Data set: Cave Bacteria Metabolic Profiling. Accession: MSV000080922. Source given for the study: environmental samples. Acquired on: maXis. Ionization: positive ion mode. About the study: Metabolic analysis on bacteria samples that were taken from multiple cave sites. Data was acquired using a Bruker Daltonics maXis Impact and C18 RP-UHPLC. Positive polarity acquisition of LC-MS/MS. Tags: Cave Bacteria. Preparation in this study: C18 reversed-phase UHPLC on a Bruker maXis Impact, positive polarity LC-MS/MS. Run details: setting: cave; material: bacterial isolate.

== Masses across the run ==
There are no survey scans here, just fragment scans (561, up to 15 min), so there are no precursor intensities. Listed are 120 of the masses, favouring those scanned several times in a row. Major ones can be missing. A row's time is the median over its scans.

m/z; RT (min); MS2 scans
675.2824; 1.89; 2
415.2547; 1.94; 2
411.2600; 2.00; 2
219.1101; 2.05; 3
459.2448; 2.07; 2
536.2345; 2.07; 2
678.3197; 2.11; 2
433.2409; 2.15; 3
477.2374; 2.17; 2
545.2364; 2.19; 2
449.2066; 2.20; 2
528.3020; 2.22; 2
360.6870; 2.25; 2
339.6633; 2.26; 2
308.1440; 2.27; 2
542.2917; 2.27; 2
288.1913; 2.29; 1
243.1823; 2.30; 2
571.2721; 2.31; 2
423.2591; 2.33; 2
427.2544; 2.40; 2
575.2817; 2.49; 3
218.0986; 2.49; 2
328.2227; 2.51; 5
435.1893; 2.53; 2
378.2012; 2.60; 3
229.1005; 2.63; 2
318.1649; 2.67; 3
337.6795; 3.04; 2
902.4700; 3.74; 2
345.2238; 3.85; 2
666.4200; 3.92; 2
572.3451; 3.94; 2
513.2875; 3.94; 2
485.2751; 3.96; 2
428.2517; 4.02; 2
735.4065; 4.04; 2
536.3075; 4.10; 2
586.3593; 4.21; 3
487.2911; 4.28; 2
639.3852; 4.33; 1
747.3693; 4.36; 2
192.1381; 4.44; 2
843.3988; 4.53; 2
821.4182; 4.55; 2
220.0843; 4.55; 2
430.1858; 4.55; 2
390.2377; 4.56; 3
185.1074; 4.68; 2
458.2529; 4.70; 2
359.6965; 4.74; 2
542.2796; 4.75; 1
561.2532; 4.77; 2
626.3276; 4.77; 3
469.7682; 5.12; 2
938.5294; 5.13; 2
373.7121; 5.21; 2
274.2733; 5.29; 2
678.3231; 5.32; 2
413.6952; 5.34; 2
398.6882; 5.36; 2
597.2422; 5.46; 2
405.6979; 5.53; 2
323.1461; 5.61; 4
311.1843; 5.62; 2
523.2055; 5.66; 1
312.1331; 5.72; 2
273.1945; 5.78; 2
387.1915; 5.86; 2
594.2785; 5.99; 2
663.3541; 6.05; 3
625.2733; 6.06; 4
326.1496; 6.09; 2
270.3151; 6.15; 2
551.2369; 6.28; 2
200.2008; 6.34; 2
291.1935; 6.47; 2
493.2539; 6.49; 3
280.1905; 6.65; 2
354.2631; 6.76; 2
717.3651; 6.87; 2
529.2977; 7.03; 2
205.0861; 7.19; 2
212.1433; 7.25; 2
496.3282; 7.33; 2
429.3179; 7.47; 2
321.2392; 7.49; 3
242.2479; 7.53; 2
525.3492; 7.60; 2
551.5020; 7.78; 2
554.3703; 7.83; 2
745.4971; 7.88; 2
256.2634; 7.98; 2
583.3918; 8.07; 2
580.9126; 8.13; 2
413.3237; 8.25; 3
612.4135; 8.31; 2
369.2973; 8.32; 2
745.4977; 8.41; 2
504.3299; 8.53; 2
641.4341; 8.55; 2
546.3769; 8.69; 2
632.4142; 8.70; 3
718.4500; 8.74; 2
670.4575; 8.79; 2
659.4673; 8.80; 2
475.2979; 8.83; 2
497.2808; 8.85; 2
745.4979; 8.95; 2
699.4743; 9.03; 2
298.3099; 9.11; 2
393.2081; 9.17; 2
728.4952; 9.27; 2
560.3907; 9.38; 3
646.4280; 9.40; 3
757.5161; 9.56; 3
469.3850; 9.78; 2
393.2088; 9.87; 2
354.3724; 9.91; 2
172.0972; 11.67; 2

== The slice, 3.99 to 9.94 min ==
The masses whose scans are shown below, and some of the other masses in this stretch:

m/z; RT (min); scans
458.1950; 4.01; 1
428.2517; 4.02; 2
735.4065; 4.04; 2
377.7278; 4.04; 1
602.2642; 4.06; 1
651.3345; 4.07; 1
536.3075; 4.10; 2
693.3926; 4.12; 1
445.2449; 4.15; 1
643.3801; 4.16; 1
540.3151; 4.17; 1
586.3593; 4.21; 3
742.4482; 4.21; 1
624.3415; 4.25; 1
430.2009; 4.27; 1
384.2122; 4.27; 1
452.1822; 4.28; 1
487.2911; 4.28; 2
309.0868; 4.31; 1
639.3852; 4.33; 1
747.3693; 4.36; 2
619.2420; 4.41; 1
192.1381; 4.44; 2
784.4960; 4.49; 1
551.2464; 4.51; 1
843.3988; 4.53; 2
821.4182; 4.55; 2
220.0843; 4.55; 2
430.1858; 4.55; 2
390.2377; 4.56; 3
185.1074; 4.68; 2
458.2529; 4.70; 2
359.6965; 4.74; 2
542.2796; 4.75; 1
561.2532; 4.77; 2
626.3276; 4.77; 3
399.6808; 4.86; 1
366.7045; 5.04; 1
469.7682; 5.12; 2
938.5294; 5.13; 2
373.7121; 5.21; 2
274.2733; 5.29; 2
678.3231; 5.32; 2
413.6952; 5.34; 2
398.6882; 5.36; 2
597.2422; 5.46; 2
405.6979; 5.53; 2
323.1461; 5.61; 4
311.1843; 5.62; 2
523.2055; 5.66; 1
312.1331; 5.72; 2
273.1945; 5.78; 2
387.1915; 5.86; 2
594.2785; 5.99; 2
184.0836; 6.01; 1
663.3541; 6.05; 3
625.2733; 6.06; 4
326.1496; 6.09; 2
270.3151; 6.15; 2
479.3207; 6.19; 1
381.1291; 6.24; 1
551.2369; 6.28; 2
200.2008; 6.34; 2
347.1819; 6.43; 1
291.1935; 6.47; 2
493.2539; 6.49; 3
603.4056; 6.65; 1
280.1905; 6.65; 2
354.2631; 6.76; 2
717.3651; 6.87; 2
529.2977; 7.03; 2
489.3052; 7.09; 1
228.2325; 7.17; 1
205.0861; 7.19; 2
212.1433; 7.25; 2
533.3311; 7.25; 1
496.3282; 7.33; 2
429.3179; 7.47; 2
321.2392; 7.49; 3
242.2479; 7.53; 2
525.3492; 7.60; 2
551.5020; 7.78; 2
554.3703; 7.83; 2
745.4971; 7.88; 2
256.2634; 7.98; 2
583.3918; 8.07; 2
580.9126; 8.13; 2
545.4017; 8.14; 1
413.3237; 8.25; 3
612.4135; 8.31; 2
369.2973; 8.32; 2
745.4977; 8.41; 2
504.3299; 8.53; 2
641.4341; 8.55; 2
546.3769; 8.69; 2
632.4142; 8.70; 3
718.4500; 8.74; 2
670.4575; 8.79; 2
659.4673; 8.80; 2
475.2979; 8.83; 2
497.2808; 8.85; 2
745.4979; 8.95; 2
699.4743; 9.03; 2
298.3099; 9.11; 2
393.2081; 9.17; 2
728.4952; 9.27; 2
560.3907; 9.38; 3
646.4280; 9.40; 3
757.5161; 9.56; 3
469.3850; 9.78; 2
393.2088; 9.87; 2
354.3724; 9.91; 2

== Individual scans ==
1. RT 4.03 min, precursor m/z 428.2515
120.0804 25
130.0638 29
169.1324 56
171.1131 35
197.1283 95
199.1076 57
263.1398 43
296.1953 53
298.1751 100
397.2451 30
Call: No confident formula. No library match.

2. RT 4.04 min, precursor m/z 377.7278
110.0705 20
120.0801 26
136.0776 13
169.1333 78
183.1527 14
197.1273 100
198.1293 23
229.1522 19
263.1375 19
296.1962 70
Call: No confident formula. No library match.

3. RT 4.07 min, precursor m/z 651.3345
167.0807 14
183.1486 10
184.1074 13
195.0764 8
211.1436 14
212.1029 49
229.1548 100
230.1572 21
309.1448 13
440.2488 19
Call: Likely formula C30H46N6O10 ([M+H]+, ion C30H47N6O10+). A better scan would help confirm this. Estimated probability 0.75.
Assigned peaks:
  167.0807 C8H11N2O2+
  183.1486 C10H19N2O+
  184.1074 C8H14N3O2+
  195.0764 C9H11N2O3+
  211.1436 C11H19N2O2+
  212.1029 C9H14N3O3+
  229.1548 C11H21N2O3+

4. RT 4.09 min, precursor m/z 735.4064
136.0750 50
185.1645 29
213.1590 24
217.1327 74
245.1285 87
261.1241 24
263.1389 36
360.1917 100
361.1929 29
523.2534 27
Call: [M+H]+ of C39H54N6O8; a weak lead is CC(C)CC(N)C(=O)NC(C(=O)NC(Cc1ccc(O)cc1)C(=O)N1CCCC1C(=O)NC(Cc1ccccc1)C(=O)N1CCCC1C(=O)O)C(C)C or something close to it. Estimated probability 0.52. Likely class: Polypeptides.
Structure candidates for C39H54N6O8 [M+H]+, most likely first:
  38% CC(C)CC(N)C(=O)NC(C(=O)NC(Cc1ccc(O)cc1)C(=O)N1CCCC1C(=O)NC(Cc1ccccc1)C(=O)N1CCCC1C(=O)O)C(C)C
  3% CCC(C)C(NC(=O)C(N)C(C)C)C(=O)NC(Cc1ccc(O)cc1)C(=O)N1CCCC1C(=O)NC(Cc1ccccc1)C(=O)N1CCCC1C(=O)O (in silico)
  59% other
Assigned peaks:
  136.0750 C8H10NO+
  185.1645 C10H21N2O+
  213.1590 C11H21N2O2+
  217.1327 C13H17N2O+
  245.1285 C14H17N2O2+
  261.1241 C14H17N2O3+
  263.1389 C14H19N2O3+

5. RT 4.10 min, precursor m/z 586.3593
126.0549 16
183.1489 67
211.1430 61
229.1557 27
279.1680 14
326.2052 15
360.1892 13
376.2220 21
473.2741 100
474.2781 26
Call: Likely formula C31H47N5O6 ([M+H]+, ion C31H48N5O6+). Estimated probability 0.95. Likely class: Polypeptides.
Assigned peaks:
  126.0549 C6H8NO2+
  183.1489 C10H19N2O+
  211.1430 C11H19N2O2+
  229.1557 C11H21N2O3+
  473.2741 C25H37N4O5+

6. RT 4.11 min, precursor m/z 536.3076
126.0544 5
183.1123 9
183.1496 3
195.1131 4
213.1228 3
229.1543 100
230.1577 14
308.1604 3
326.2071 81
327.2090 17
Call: Likely formula C26H41N5O7 ([M+H]+, ion C26H42N5O7+). Estimated probability 0.99. Likely class: Polypeptides.
Structure candidates for C26H41N5O7 [M+H]+, most likely first:
  10% CCC(C)C(NC(=O)C1CCCN1C(=O)C1CCCN1C(=O)C(NC(=O)C1CCC(=O)N1)C(C)C)C(=O)O (in silico)
  6% CC(C)CC(NC(=O)C1CCCN1C(=O)C1CCCN1C(=O)C(NC(=O)C1CCC(=O)N1)C(C)C)C(=O)O (in silico)
  84% other
Assigned peaks:
  126.0544 C6H8NO2+
  183.1123 C9H15N2O2+
  195.1131 C10H15N2O2+
  229.1543 C11H21N2O3+

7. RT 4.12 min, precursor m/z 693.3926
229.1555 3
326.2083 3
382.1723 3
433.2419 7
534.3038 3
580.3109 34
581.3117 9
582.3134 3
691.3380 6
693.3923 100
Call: Likely formula C35H54N6O7 ([M+Na]+, ion C35H54N6NaO7+). Estimated probability 0.83. Likely class: Polypeptides. This ion alone may not settle the call.

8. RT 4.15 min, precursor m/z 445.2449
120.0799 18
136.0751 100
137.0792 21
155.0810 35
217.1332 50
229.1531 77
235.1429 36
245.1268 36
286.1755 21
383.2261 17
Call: Formula candidates: C23H33N4O5+ 0.10. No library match.

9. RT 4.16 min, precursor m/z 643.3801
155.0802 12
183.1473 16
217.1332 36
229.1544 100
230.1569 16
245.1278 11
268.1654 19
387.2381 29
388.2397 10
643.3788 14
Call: [M+H]+ of C33H50N6O7; a weak lead is CCC(C)C(NC(=O)C1CCCN1C(=O)C(Cc1ccccc1)NC(=O)C1CCCN1C(=O)CN)C(=O)NC(CC(C)C)C(=O)O or something close to it. Estimated probability 0.50. Likely class: Polypeptides.
Assigned peaks:
  217.1332 C13H17N2O+
  229.1544 C11H21N2O3+
  245.1278 C14H17N2O2+
  268.1654 C13H22N3O3+
  643.3788 C33H51N6O7+ precursor

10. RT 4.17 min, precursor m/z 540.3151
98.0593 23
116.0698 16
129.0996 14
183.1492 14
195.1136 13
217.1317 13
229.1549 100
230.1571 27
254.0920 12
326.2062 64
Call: Fragments with one fitting formula: 116.0698 C5H10NO2+. No confident formula. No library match.

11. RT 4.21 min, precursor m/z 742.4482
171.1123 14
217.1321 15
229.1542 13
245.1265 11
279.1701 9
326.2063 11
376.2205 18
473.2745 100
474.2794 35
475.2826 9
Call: Likely formula C38H59N7O8 ([M+H]+, ion C38H60N7O8+). A better scan would help confirm this. Estimated probability 0.75.
Structure candidates for C38H59N7O8 [M+H]+, most likely first:
  21% CCC(C)C(NC(=O)C(NC(=O)C1CCCN1C(=O)C(Cc1ccccc1)NC(=O)C1CCCN1C(=O)CN)C(C)CC)C(=O)NC(C(=O)O)C(C)C
  16% CCC(C)C(NC(=O)C1CCCN1C(=O)C(Cc1ccccc1)NC(=O)C1CCCN1C(=O)CN)C(=O)NC(CC(C)C)C(=O)NC(C(=O)O)C(C)C
  63% other
Assigned peaks:
  171.1123 C8H15N2O2+
  229.1542 C11H21N2O3+
  279.1701 C15H23N2O3+

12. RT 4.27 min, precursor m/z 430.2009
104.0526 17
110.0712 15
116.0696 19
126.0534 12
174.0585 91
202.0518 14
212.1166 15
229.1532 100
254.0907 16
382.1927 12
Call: Best ion formula, uncertain: C19H32N3O6S+. Estimated probability 0.72. Likely class: Carboxylic acids and derivatives. A better scan would help confirm this.
Assigned peaks:
  104.0526 C4H10NS+
  110.0712 C5H8N3+
  116.0696 C5H10NO2+
  126.0534 C6H8NO2+
  174.0585 C7H12NO2S+
  212.1166 C13H14N3+
  229.1532 C11H21N2O3+

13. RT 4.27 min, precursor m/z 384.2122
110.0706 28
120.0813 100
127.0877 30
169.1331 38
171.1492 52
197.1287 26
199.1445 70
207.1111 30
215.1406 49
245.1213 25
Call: Formula candidates: C18H30N3O6+ 0.18. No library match.

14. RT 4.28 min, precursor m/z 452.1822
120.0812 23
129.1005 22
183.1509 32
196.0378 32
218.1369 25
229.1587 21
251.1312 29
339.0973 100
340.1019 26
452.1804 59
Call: Best ion formula, uncertain: C19H31N3NaO6S+. This ion alone may not settle the call. Estimated probability 0.57.
Assigned peaks:
  120.0812 C8H10N+
  129.1005 C6H13N2O+
  183.1509 C10H19N2O+
  218.1369 C10H20NO4+
  251.1312 C11H23O4S+
  452.1804 C19H31N3NaO6S+ precursor

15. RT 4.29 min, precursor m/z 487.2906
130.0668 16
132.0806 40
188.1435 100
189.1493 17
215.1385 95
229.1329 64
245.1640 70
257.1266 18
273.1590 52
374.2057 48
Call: Likely formula C26H38N4O5 ([M+H]+, ion C26H39N4O5+). Estimated probability 0.74.
Assigned peaks:
  130.0668 C9H8N+
  132.0806 C9H10N+
  188.1435 C13H18N+
  215.1385 C10H19N2O3+
  229.1329 C14H17N2O+
  245.1640 C15H21N2O+
  374.2057 C20H28N3O4+

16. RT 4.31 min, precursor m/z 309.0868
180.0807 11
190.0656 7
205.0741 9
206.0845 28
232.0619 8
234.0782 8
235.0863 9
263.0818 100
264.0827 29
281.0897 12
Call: Likely Flazin, O=C(O)c1cc2c([nH]c3ccccc32)c(-c2ccc(CO)o2)n1 (C17H12N2O4, [M+H]+). Estimated probability 0.78. Likely class: Harmala alkaloids.
Structure candidates for C17H12N2O4 [M+H]+, most likely first:
  78% Flazin, O=C(O)c1cc2c([nH]c3ccccc32)c(-c2ccc(CO)o2)n1
  22% other
Assigned peaks:
  180.0807 C13H10N+
  190.0656 C14H8N+
  232.0619 C12H10NO4+ loss of C5H3N
  235.0863 C15H11N2O+ loss of C2H2O3
  263.0818 C16H11N2O2+ loss of CH2O2
  281.0897 C16H13N2O3+ loss of CO

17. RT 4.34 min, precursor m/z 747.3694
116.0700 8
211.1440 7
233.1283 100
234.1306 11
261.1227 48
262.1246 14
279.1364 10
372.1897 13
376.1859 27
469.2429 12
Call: Likely formula C39H50N6O9 ([M+H]+, ion C39H51N6O9+). Estimated probability 0.94. Likely class: Polypeptides.
Assigned peaks:
  116.0700 C5H10NO2+
  211.1440 C11H19N2O2+
  233.1283 C13H17N2O2+
  261.1227 C14H17N2O3+

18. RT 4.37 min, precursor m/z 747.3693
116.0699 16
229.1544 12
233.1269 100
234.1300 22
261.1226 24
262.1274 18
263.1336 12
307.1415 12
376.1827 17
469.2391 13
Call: Likely formula C39H50N6O9 ([M+H]+, ion C39H51N6O9+). Estimated probability 0.89. Likely class: Polypeptides. A better scan would help confirm this.
Assigned peaks:
  116.0699 C5H10NO2+
  229.1544 C11H21N2O3+
  263.1336 C9H19N4O5+

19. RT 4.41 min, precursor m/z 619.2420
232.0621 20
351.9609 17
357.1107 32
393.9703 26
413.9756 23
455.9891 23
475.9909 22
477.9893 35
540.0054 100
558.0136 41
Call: Likely formula C29H38N4O9S ([M+H]+, ion C29H39N4O9S+). Much of the strong signal is not assigned to this ion.

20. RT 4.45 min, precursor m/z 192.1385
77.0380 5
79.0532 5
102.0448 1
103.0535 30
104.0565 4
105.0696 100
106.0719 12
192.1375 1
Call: Ion formula C12H18NO+; adduct and structure open. Estimated probability 1.00.
Assigned peaks:
  77.0380 C6H5+
  79.0532 C6H7+
  103.0535 C8H7+ loss of C4H11NO
  105.0696 C8H9+ loss of C4H9NO
  192.1375 C12H18NO+ precursor

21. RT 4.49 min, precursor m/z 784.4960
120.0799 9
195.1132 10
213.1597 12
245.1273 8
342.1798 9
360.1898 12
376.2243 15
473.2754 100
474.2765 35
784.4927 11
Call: Likely formula C41H65N7O8 ([M+H]+, ion C41H66N7O8+). Estimated probability 0.80.
Assigned peaks:
  120.0799 C8H10N+
  195.1132 C10H15N2O2+
  213.1597 C11H21N2O2+
  784.4927 C41H66N7O8+ precursor

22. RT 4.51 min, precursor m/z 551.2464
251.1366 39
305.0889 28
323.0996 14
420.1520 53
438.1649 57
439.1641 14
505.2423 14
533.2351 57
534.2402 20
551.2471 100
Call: Likely formula C27H36N4O7 ([M+Na]+, ion C27H36N4NaO7+). A better scan would help confirm this. Estimated probability 0.80.
Assigned peaks:
  420.1520 C21H23N3NaO5+
  505.2423 C26H34N4NaO5+ loss of CH2O2
  533.2351 C27H34N4NaO6+ loss of H2O
  551.2471 C27H36N4NaO7+ precursor

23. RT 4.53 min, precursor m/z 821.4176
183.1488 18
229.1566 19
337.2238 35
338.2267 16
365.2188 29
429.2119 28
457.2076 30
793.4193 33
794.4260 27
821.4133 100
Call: Likely formula C41H56N8O10 ([M+H]+, ion C41H57N8O10+). Estimated probability 0.76.
Assigned peaks:
  183.1488 C10H19N2O+
  793.4193 C40H57N8O9+ loss of CO
  821.4133 C41H57N8O10+ precursor

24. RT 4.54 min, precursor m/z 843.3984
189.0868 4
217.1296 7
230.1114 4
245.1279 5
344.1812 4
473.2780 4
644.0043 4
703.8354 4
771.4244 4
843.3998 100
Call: Appears at about the same time as scan 23, and together they fit one molecule, C41H56N8O10, as [M+H]+ there and [M+Na]+ here. So this ion is probably C41H56N8NaO10+.

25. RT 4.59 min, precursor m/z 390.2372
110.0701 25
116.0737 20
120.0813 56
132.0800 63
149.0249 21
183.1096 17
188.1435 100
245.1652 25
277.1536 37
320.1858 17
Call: Best ion formula, uncertain: C21H32N3O4+. A better scan would help confirm this. Estimated probability 0.76.
Assigned peaks:
  110.0701 C5H8N3+
  120.0813 C8H10N+
  132.0800 C9H10N+
  149.0249 C8H5O3+
  188.1435 C13H18N+
  245.1652 C15H21N2O+
  277.1536 C15H21N2O3+
  320.1858 C18H26NO4+ loss of C3H6N2

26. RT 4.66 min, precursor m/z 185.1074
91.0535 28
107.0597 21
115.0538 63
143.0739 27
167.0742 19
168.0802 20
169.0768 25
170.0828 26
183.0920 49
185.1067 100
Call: Likely formula C12H12N2 ([M+H]+, ion C12H13N2+). Estimated probability 0.94.
Structure candidates for C12H12N2 [M+H]+, most likely first:
  20% 2-benzyl-5-methylpyrazine, Cc1cnc(Cc2ccccc2)cn1
  16% 2-benzyl-3-methylpyrazine, Cc1nccnc1Cc1ccccc1
  3% 2-benzyl-6-methylpyrazine, Cc1cncc(Cc2ccccc2)n1
  61% other
Assigned peaks:
  91.0535 C7H7+ loss of C5H6N2
  107.0597 C6H7N2+ loss of C6H6
  115.0538 C9H7+ loss of C3H6N2
  168.0802 C12H10N+ loss of NH3
  169.0768 C11H9N2+ loss of CH4
  185.1067 C12H13N2+ precursor

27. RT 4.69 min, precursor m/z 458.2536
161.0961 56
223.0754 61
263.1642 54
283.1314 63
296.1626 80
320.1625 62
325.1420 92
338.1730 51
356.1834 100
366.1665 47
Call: Likely formula C26H35NO6 ([M+H]+, ion C26H36NO6+). Estimated probability 0.91.
Assigned peaks:
  161.0961 C11H13O+
  223.0754 C15H11O2+
  263.1642 C16H23O3+
  283.1314 C18H19O3+
  296.1626 C19H22NO2+
  325.1420 C20H21O4+
  338.1730 C21H24NO3+
  356.1834 C21H26NO4+

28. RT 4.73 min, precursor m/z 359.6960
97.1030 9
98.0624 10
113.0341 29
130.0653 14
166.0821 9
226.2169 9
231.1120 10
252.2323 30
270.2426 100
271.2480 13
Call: Fragments with one fitting formula: 97.1030 C7H13+. No confident formula. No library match.

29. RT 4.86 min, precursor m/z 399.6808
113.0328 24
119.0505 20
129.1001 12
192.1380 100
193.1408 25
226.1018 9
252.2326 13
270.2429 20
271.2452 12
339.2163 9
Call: Fragments with one fitting formula: 113.0328 C4H5N2O2+. No confident formula. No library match.

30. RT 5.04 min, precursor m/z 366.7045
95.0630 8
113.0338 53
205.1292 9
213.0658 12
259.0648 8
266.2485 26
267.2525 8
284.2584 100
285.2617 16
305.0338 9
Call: No confident formula. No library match.

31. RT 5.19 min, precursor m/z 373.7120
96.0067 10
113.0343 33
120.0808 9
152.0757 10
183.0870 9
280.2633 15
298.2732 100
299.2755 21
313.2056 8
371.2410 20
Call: No confident formula. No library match.

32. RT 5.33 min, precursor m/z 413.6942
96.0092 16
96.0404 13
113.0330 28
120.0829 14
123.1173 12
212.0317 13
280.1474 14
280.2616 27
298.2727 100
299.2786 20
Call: Fragments with one fitting formula: 113.0330 C4H5N2O2+, 96.0092 C4H2NO2+. No confident formula. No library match.

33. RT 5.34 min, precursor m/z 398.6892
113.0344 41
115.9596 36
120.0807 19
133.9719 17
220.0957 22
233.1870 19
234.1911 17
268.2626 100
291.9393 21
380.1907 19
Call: No confident formula. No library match.

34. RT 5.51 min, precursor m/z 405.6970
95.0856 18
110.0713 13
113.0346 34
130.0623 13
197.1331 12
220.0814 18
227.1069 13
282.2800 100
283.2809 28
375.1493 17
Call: No confident formula. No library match.

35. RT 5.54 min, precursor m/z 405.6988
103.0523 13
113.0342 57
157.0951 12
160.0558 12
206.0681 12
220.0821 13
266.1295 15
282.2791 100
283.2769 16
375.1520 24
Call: No confident formula. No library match.

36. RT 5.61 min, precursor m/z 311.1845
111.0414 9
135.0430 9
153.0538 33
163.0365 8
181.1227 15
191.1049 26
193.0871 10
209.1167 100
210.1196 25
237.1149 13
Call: Likely formula C17H26O5 ([M+H]+, ion C17H27O5+). Estimated probability 0.85.
Assigned peaks:
  135.0430 C8H7O2+
  153.0538 C8H9O3+
  181.1227 C11H17O2+
  191.1049 C12H15O2+
  193.0871 C11H13O3+
  209.1167 C12H17O3+
  237.1149 C13H17O4+ loss of C4H10O

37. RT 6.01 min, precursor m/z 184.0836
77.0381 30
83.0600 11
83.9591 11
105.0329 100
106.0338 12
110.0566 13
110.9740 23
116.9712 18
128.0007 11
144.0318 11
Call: No confident formula. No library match.

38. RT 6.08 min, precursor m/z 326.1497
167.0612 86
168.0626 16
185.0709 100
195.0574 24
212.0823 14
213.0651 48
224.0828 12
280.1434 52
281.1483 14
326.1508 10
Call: Likely formula C18H19N3O3 ([M+H]+, ion C18H20N3O3+). Estimated probability 0.95.
Structure candidates for C18H19N3O3 [M+H]+, most likely first:
  51% CC(C)CC(NC(=O)c1cc2c(cn1)[nH]c1ccccc12)C(=O)O
  7% CCC(C)C(NC(=O)c1cc2c(cn1)[nH]c1ccccc12)C(=O)O
  42% other
Assigned peaks:
  167.0612 C11H7N2+
  185.0709 C11H9N2O+
  195.0574 C12H7N2O+
  212.0823 C12H10N3O+
  213.0651 C12H9N2O2+
  224.0828 C13H10N3O+
  280.1434 C17H18N3O+ loss of CH2O2
  326.1508 C18H20N3O3+ precursor

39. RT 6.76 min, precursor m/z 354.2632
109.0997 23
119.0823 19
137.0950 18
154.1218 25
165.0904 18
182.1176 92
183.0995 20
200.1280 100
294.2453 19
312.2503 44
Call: Ion formula C20H36NO4+; adduct and structure open. Estimated probability 1.00.
Assigned peaks:
  109.0997 C8H13+
  137.0950 C9H13O+
  154.1218 C9H16NO+
  165.0904 C10H13O2+
  182.1176 C10H16NO2+
  183.0995 C10H15O3+
  200.1280 C10H18NO3+
  294.2453 C18H32NO2+ loss of C2H4O2
  312.2503 C18H34NO3+ loss of C2H2O

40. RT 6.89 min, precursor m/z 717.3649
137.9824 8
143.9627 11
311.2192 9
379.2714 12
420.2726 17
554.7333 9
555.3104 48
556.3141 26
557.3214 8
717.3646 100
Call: Precursor loses C6H10O5 to 555.3104. No confident formula. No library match.

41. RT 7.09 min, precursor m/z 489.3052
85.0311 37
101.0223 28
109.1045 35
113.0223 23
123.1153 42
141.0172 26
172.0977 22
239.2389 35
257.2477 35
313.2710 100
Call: Precursor loses C6H8O6 to 313.2710. No confident formula. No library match.

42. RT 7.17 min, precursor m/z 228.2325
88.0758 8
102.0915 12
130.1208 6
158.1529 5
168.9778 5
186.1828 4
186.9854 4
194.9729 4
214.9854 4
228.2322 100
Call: Best ion formula, uncertain: C14H30NO+.

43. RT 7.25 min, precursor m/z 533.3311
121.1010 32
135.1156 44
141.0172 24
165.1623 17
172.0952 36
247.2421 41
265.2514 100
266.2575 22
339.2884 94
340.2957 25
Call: Best ion formula, uncertain: C27H49O10+. Estimated probability 0.81.
Assigned peaks:
  121.1010 C9H13+
  135.1156 C10H15+
  141.0172 C6H5O4+
  165.1623 C12H21+
  247.2421 C18H31+
  265.2514 C18H33O+
  339.2884 C21H39O3+

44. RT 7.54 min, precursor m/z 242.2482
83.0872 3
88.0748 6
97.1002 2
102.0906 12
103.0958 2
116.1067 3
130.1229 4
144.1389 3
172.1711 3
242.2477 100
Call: Ion formula C15H32NO+; adduct and structure open. Estimated probability 0.96.
Assigned peaks:
  83.0872 C6H11+
  88.0748 C4H10NO+
  97.1002 C7H13+
  102.0906 C5H12NO+
  116.1067 C6H14NO+
  130.1229 C7H16NO+
  144.1389 C8H18NO+ loss of C7H14
  172.1711 C10H22NO+ loss of C5H10
  242.2477 C15H32NO+ precursor

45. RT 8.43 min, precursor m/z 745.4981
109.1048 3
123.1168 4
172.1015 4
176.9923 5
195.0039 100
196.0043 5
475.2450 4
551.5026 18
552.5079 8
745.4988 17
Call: Likely formula C38H75O10P ([M+Na]+, ion C38H75NaO10P+). Estimated probability 0.92. Likely class: Glycerophospholipids.
Assigned peaks:
  176.9923 C3H7NaO5P+
  475.2450 C21H41NaO8P+
  745.4988 C38H75NaO10P+ precursor

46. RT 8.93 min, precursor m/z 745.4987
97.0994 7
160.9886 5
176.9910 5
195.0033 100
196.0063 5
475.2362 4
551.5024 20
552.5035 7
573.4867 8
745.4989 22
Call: Likely formula C38H75O10P ([M+Na]+, ion C38H75NaO10P+). Estimated probability 0.92. Likely class: Glycerophospholipids.
Assigned peaks:
  97.0994 C7H13+
  745.4989 C38H75NaO10P+ precursor

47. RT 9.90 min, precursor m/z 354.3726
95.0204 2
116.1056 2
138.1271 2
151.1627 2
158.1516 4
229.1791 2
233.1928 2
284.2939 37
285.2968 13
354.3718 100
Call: Likely formula C23H47NO ([M+H]+, ion C23H48NO+). Estimated probability 0.96. Likely class: Fatty Acyls.
Structure candidates for C23H47NO [M+H]+, most likely first:
  13% amylamine-C18:0, CCCCCCCCCCCCCCCCCC(=O)NCCCCC
  11% N-(3-methylbutyl)octadecanamide, CCCCCCCCCCCCCCCCCC(=O)NCCC(C)C
  76% other
Assigned peaks:
  116.1056 C6H14NO+
  138.1271 C9H16N+
  284.2939 C18H38NO+ loss of C5H10
  354.3718 C23H48NO+ precursor

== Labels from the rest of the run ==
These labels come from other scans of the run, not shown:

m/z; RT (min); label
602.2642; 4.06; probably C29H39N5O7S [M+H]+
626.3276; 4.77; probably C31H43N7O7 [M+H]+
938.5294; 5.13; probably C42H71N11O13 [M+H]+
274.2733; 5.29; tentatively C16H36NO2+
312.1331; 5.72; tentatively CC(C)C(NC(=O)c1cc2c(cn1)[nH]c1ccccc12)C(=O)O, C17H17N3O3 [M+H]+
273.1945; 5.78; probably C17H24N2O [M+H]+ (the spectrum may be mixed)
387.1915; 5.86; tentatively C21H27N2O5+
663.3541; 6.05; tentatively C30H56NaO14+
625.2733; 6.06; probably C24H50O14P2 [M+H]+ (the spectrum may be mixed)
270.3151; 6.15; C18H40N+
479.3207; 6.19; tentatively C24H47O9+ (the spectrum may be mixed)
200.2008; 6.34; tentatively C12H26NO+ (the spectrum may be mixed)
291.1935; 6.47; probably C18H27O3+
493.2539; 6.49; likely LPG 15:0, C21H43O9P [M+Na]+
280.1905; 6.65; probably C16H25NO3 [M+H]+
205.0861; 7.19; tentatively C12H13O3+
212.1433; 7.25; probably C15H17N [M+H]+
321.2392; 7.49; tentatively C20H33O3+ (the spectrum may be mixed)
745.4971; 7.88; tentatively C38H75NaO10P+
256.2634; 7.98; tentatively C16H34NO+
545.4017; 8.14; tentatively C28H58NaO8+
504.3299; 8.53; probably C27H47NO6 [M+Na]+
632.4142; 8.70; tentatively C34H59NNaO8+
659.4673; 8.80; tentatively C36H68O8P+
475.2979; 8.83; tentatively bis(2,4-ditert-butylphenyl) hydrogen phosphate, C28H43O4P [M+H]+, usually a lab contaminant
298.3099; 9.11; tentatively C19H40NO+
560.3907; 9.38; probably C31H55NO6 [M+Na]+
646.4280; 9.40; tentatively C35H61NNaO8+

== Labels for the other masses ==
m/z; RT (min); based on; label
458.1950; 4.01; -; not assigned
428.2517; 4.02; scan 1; not assigned
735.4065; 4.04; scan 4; tentatively CC(C)CC(N)C(=O)NC(C(=O)NC(Cc1ccc(O)cc1)C(=O)N1CCCC1C(=O)NC(Cc1ccccc1)C(=O)N1CCCC1C(=O)O)C(C)C or an isomer, C39H54N6O8 [M+H]+
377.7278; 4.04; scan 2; not assigned
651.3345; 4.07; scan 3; probably C30H46N6O10 [M+H]+
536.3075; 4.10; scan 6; probably C26H41N5O7 [M+H]+
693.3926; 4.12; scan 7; probably C35H54N6O7 [M+Na]+
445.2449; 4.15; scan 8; not assigned
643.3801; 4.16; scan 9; tentatively CCC(C)C(NC(=O)C1CCCN1C(=O)C(Cc1ccccc1)NC(=O)C1CCCN1C(=O)CN)C(=O)NC(CC(C)C)C(=O)O or an isomer, C33H50N6O7 [M+H]+
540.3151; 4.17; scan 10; not assigned
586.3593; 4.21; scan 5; probably C31H47N5O6 [M+H]+
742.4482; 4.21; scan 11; probably C38H59N7O8 [M+H]+
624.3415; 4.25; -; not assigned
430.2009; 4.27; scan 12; tentatively C19H32N3O6S+
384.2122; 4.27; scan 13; not assigned
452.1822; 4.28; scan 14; tentatively C19H31N3NaO6S+
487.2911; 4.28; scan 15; probably C26H38N4O5 [M+H]+
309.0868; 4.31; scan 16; likely Flazin, C17H12N2O4 [M+H]+
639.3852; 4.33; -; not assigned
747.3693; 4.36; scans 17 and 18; probably C39H50N6O9 [M+H]+
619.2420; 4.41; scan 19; probably C29H38N4O9S [M+H]+ (the spectrum may be mixed)
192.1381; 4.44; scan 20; C12H18NO+
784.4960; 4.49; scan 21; probably C41H65N7O8 [M+H]+
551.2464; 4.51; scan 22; probably C27H36N4O7 [M+Na]+
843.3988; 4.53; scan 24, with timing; probably [M+Na]+ of the molecule that gives 821.4182 (C41H56N8O10)
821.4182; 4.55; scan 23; probably C41H56N8O10 [M+H]+
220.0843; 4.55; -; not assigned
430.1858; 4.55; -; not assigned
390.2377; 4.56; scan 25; tentatively C21H32N3O4+
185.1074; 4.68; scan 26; probably C12H12N2 [M+H]+
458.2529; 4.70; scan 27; probably C26H35NO6 [M+H]+
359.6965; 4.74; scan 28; not assigned
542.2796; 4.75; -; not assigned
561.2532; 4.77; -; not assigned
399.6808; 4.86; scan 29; not assigned
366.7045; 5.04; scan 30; not assigned
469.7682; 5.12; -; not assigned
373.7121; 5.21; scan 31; not assigned
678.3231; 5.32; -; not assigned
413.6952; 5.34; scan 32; not assigned
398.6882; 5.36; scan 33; not assigned
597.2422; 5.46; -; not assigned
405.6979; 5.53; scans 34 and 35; not assigned
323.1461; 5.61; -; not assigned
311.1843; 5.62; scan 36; probably C17H26O5 [M+H]+
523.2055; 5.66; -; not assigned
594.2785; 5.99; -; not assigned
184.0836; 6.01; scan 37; not assigned
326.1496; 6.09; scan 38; probably C18H19N3O3 [M+H]+
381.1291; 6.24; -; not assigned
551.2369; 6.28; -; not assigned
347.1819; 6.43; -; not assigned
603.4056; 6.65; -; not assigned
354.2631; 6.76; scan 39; C20H36NO4+
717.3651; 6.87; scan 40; not assigned
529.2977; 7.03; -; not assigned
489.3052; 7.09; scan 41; not assigned
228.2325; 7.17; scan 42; tentatively C14H30NO+
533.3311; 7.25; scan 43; tentatively C27H49O10+
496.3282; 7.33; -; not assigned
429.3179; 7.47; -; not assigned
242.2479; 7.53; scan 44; C15H32NO+
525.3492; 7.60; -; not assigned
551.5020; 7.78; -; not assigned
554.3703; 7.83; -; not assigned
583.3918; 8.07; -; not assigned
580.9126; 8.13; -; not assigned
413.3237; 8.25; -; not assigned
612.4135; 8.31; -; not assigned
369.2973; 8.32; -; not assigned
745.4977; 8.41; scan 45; probably C38H75O10P [M+Na]+
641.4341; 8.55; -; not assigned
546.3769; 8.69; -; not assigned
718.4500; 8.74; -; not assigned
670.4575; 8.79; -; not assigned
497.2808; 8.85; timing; probably [M+Na]+ of the molecule that gives 475.2979 (C28H43O4P), usually a lab contaminant
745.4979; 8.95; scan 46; probably C38H75O10P [M+Na]+
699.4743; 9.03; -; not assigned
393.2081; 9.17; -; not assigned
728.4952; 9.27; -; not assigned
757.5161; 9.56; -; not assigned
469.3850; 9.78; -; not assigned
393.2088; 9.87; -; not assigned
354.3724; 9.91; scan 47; probably C23H47NO [M+H]+

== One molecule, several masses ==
- At 4.55 min, 2 masses probably come from one molecule, C41H56N8O10: 821.4182 [M+H]+ and 843.3988 [M+Na]+.
- At 8.83 min, 2 masses probably come from one molecule, tentatively bis(2,4-ditert-butylphenyl) hydrogen phosphate (C28H43O4P), usually a lab contaminant: 475.2979 [M+H]+ and 497.2808 [M+Na]+.